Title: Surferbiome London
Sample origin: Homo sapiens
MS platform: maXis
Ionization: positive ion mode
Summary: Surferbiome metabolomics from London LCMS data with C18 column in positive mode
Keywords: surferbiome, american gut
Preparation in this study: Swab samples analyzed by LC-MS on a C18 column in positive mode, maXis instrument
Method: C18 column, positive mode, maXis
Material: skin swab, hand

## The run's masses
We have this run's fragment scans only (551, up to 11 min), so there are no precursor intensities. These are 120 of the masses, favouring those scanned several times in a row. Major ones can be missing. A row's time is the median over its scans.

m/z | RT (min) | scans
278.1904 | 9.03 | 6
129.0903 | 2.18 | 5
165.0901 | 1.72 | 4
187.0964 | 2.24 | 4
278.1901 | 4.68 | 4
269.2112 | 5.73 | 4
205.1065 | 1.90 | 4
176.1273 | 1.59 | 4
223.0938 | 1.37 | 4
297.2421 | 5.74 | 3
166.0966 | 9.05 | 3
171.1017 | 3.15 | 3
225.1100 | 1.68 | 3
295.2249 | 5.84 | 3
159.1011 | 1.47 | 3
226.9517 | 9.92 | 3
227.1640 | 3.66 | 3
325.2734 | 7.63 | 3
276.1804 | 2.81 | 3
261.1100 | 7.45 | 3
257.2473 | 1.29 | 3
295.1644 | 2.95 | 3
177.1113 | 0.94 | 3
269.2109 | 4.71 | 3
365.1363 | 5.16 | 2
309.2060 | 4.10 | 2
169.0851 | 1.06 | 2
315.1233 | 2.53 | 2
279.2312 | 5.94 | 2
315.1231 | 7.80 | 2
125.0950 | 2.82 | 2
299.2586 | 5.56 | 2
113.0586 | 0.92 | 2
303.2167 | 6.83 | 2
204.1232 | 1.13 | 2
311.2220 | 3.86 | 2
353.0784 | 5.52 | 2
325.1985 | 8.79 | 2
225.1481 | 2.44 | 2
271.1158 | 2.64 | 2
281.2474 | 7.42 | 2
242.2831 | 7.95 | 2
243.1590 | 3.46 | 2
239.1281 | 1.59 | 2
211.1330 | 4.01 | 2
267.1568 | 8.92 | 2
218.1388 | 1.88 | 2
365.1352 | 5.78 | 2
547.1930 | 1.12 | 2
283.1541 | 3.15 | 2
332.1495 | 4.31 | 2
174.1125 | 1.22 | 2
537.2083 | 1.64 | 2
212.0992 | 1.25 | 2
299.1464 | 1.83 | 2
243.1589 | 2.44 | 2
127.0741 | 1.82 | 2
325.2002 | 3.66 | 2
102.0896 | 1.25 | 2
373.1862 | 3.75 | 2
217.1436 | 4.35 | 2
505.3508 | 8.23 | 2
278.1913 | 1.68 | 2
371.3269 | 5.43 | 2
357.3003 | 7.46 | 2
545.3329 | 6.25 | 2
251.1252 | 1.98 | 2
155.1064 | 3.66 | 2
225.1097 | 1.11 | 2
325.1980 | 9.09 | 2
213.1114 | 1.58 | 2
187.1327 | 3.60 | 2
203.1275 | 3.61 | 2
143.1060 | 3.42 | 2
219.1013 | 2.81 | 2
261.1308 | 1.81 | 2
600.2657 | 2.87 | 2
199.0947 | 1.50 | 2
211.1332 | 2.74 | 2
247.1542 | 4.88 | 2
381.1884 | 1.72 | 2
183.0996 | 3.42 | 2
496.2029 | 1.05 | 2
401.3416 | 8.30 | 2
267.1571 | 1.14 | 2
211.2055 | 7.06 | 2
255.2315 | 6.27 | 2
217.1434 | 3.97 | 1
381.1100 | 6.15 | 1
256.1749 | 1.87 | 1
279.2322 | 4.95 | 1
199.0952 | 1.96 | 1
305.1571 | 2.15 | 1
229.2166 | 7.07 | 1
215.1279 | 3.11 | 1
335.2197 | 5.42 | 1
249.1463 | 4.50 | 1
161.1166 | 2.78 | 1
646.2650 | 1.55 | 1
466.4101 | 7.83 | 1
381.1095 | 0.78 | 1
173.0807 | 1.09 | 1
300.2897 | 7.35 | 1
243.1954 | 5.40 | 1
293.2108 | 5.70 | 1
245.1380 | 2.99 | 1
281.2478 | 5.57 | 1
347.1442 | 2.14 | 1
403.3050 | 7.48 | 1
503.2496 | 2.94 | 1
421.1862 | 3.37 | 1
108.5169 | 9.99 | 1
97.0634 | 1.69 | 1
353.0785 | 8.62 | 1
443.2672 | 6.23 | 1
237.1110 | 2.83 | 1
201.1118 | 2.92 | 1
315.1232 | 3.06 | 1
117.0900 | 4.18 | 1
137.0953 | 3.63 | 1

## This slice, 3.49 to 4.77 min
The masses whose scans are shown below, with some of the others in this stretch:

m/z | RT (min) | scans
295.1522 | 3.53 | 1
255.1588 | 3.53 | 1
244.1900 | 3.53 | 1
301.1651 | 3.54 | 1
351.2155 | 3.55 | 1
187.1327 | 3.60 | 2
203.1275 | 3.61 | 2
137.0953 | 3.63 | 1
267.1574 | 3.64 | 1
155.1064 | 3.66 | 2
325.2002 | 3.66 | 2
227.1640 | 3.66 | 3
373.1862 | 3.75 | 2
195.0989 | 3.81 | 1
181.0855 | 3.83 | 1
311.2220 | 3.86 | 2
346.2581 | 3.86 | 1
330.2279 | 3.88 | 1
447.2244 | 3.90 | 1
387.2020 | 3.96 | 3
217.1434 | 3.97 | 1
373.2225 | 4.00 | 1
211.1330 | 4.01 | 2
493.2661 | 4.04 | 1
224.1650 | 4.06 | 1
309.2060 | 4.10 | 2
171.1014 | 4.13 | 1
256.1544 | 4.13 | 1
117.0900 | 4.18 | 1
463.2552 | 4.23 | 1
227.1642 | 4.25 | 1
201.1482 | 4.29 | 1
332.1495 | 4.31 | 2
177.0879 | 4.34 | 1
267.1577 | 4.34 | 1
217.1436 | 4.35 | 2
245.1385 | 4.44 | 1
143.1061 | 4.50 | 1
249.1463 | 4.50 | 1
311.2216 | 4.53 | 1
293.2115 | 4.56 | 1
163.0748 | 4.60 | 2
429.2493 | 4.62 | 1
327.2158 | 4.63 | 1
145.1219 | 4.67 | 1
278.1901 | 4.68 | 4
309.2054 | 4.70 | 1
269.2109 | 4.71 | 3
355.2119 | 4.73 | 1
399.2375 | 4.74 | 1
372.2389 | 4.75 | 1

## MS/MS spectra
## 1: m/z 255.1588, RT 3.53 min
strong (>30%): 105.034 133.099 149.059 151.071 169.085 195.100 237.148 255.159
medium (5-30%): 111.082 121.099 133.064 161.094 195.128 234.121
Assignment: Best ion formula, uncertain: C14H23O4+. Much of the strong signal is not assigned to this ion.

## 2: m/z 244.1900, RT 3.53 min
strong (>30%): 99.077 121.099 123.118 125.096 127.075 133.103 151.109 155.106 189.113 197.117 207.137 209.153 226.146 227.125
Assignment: Best ion formula, uncertain: C13H26NO3+. Much of the strong signal is not assigned to this ion.

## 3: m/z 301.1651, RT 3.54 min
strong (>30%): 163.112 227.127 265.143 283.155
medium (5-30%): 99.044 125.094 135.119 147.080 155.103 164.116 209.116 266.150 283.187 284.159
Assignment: Best ion formula, uncertain: C15H25O6+.
Assigned peaks: 99.044: C5H7O2+; 147.080: C10H11O+; 163.112: C11H15O+; 209.116: C12H17O3+ loss of C3H8O3; 227.127: C12H19O4+ loss of C3H6O2; 265.143: C15H21O4+ loss of 2 H2O; 266.150: C15H22O4+•; 283.155: C15H23O5+ loss of H2O

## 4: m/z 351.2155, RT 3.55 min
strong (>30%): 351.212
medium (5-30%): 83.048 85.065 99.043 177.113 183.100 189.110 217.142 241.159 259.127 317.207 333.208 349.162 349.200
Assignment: Fragments with one fitting formula: 85.065 C5H9O+. Formula: undetermined. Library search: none.

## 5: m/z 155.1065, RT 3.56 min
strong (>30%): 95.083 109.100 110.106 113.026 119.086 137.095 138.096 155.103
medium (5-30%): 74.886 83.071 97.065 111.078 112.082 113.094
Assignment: Mass differences fit H2O to 137.095, C2H2O to 113.094, CH2O2 to 109.100. Fragments with one fitting formula: 97.065 C6H9O+. Formula: undetermined. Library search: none.

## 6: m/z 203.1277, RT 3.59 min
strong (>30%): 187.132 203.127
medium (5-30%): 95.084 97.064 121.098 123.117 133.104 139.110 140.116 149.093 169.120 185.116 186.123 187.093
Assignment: Ion formula C10H19O4+; adduct and structure open.

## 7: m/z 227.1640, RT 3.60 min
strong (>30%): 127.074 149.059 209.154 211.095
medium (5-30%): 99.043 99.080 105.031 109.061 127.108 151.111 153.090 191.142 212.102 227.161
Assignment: C13H23O3+; most likely C13H22O3 as [M+H]+. No structure assigned.
Assigned peaks: 99.043: C5H7O2+; 99.080: C6H11O+; 127.074: C7H11O2+; 151.111: C10H15O+ loss of C3H8O2; 153.090: C9H13O2+ loss of C4H10O; 191.142: C13H19O+ loss of 2 H2O; 209.154: C13H21O2+ loss of H2O; 227.161: C13H23O3+ precursor

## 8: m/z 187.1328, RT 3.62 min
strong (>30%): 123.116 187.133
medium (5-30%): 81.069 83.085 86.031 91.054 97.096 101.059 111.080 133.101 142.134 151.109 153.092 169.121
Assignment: Ion formula C10H19O3+; adduct and structure open.

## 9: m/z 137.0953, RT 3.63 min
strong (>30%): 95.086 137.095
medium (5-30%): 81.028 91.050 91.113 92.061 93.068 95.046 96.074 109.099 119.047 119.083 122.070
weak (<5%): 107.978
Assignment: Ion formula C9H13O+; adduct and structure open. A better scan would help confirm this.

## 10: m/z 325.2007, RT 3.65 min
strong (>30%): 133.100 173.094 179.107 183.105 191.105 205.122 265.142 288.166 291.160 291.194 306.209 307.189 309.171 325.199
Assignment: Best ion formula, uncertain: C18H29O5+.

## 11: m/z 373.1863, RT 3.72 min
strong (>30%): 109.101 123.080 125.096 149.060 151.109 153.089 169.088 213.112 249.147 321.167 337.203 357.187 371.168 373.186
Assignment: Fragments with one fitting formula: 125.096 C8H13O+, 109.101 C8H13+. Formula: undetermined. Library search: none.

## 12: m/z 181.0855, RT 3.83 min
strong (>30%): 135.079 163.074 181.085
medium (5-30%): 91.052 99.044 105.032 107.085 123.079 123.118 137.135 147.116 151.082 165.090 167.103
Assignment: Ion formula C10H13O3+; adduct and structure open.
Assigned peaks: 99.044: C5H7O2+ loss of C5H6O; 105.032: C7H5O+ loss of C3H8O2; 107.085: C8H11+ loss of C2H2O3; 123.079: C8H11O+ loss of C2H2O2; 135.079: C9H11O+ loss of CH2O2; 163.074: C10H11O2+ loss of H2O; 181.085: C10H13O3+ precursor

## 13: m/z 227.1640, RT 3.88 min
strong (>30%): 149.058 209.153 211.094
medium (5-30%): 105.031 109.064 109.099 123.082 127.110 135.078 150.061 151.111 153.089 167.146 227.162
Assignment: Best ion formula, uncertain: C13H23O3+. Much of the strong signal is not assigned to this ion.

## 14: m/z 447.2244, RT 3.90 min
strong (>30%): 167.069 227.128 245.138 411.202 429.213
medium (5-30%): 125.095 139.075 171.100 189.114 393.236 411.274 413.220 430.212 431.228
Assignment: Mass differences fit H2O to 429.213, 2 H2O to 411.202. Formula: undetermined. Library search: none.

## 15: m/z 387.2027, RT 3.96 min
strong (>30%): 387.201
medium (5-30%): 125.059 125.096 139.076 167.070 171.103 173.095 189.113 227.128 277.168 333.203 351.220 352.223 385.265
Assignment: Best ion formula, uncertain: C19H31O8+. This ion alone may not settle the call.

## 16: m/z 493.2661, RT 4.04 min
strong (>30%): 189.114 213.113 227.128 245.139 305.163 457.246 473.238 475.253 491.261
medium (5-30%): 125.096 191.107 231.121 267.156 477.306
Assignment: Mass differences fit H2O to 475.253. Fragments with one fitting formula: 125.096 C8H13O+. Formula: undetermined. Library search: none.

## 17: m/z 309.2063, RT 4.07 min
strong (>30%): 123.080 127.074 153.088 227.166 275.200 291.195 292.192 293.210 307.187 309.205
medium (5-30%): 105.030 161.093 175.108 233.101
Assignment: Best ion formula, uncertain: C18H29O4+.

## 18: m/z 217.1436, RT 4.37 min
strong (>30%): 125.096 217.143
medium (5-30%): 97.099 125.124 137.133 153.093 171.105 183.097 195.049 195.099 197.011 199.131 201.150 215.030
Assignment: Ion formula C11H21O4+; adduct and structure open.

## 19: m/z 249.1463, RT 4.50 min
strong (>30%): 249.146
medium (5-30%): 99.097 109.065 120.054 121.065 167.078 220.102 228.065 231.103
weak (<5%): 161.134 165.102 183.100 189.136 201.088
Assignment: Best ion formula, uncertain: C13H22NaO3+. This ion alone may not settle the call.

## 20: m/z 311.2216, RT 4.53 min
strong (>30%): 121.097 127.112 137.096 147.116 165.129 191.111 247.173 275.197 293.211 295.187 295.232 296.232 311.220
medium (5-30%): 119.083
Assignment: C18H31O4+; most likely C18H30O4 as [M+H]+. No structure assigned.

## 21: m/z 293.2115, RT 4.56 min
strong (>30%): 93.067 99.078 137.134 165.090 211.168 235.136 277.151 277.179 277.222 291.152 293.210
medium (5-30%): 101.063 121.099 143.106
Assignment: Best ion formula, uncertain: C18H29O3+. Much of the strong signal is not assigned to this ion.

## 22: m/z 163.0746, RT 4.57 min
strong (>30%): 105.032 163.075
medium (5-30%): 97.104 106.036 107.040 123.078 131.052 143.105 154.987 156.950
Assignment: Ion formula C10H11O2+; adduct and structure open. A better scan would help confirm this.
Structure candidates for C10H10O2 [M+H]+, most likely first: 3-methoxy-1-phenylprop-2-en-1-one, COC=CC(=O)c1ccccc1: 0.11; Benzoylacetone, CC(=O)CC(=O)c1ccccc1: 0.04; none of these: 0.85
Assigned peaks: 105.032: C7H5O+ loss of C3H6O; 163.075: C10H11O2+ precursor

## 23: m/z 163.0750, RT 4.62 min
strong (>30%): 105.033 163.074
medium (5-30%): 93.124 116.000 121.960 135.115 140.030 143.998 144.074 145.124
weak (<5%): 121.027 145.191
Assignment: Ion formula C10H11O2+; adduct and structure open. A better scan would help confirm this.

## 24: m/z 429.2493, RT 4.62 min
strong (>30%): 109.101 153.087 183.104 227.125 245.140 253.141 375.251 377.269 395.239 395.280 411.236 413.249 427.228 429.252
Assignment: Mass differences fit H2O to 411.236. Fragments with one fitting formula: 109.101 C8H13+. Formula: undetermined. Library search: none.

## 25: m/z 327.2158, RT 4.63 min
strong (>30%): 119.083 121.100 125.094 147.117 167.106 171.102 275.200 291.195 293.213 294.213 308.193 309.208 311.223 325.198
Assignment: Best ion formula, uncertain: C18H31O5+. A better scan would help confirm this.

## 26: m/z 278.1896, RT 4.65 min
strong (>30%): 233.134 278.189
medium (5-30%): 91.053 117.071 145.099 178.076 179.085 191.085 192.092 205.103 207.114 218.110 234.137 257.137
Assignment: Best ion formula, uncertain: C20H24N+.

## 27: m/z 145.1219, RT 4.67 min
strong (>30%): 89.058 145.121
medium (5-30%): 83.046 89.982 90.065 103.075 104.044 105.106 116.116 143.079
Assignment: C8H17O2+; most likely C8H16O2 as [M+H]+. No structure assigned.

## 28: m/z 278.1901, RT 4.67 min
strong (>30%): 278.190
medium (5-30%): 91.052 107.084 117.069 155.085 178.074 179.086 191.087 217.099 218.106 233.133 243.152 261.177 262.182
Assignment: Ion formula C20H24N+; adduct and structure open.

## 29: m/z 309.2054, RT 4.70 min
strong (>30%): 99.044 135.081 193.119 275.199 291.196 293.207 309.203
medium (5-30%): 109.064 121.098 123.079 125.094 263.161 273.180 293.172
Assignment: Best ion formula, uncertain: C18H29O4+. A better scan would help confirm this. Much of the strong signal is not assigned to this ion.

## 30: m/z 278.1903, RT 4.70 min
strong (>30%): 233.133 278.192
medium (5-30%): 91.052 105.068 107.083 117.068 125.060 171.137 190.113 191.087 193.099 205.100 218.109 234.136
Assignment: Formula: undetermined. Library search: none.

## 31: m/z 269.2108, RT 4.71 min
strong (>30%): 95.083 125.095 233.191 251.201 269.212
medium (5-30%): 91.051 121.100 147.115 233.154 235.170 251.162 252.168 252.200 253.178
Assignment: Ion formula C16H29O3+; adduct and structure open. Much of the strong signal is not assigned to this ion.

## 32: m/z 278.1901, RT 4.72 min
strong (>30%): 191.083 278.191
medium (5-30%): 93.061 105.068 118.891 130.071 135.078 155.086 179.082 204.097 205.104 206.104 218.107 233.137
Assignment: Ion formula C20H24N+; adduct and structure open.

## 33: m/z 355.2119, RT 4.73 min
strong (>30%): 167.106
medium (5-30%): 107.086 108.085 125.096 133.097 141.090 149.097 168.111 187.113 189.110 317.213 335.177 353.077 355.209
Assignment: Best ion formula, uncertain: C19H31O6+.
Assigned peaks: 107.086: C8H11+; 125.096: C8H13O+; 141.090: C8H13O2+; 167.106: C10H15O2+; 355.209: C19H31O6+ precursor

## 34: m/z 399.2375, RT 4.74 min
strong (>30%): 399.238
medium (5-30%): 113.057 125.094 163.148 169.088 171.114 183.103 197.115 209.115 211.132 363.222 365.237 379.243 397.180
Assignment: Best ion formula, uncertain: C21H35O7+.

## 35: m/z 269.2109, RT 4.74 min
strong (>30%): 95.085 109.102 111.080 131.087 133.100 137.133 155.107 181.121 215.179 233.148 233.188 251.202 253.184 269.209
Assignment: Best ion formula, uncertain: C16H29O3+. Much of the strong signal is not assigned to this ion.

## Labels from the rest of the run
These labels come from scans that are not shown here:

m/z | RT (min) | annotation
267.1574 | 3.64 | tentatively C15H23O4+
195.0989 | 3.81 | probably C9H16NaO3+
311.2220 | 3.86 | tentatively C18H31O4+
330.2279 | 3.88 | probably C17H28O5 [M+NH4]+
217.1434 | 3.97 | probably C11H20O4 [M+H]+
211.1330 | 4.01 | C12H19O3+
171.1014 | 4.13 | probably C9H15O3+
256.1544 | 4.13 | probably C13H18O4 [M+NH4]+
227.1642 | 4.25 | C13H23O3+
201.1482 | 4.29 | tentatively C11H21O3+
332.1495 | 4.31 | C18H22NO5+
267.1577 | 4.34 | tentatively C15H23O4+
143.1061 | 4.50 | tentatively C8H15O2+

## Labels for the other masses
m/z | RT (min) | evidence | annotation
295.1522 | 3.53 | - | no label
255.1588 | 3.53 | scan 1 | tentatively C14H23O4+ (the spectrum may be mixed)
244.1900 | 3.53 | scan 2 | tentatively C13H26NO3+ (the spectrum may be mixed)
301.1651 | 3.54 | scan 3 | tentatively C15H25O6+
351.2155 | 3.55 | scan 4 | no label
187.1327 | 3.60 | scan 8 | probably C10H19O3+
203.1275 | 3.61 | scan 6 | probably C10H19O4+
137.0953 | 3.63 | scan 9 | probably C9H13O+
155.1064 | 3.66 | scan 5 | no label
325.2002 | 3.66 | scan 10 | tentatively C18H29O5+
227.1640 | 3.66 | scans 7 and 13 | probably C13H22O3 [M+H]+
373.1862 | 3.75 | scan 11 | no label
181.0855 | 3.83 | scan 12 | C10H13O3+
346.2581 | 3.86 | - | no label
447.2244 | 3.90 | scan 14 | no label
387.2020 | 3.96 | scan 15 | tentatively C19H31O8+
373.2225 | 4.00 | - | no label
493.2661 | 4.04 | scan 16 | no label
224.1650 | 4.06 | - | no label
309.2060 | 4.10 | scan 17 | tentatively C18H29O4+
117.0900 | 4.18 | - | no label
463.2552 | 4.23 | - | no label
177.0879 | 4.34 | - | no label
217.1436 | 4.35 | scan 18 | probably C11H21O4+
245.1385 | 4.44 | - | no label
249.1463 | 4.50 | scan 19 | tentatively C13H22NaO3+
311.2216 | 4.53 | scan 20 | probably C18H30O4 [M+H]+
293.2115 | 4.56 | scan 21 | tentatively C18H29O3+ (the spectrum may be mixed)
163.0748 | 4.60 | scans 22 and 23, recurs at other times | probably C10H11O2+ (perhaps background, or a peak's tail)
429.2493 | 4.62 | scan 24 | no label
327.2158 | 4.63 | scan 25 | tentatively C18H31O5+
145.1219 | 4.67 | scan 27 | probably C8H16O2 [M+H]+
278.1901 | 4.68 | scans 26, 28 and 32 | tentatively C20H24N+
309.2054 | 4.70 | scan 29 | tentatively C18H29O4+ (the spectrum may be mixed)
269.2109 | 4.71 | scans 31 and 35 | probably C16H29O3+ (the spectrum may be mixed)
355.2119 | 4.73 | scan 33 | tentatively C19H31O6+
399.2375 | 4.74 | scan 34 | tentatively C21H35O7+
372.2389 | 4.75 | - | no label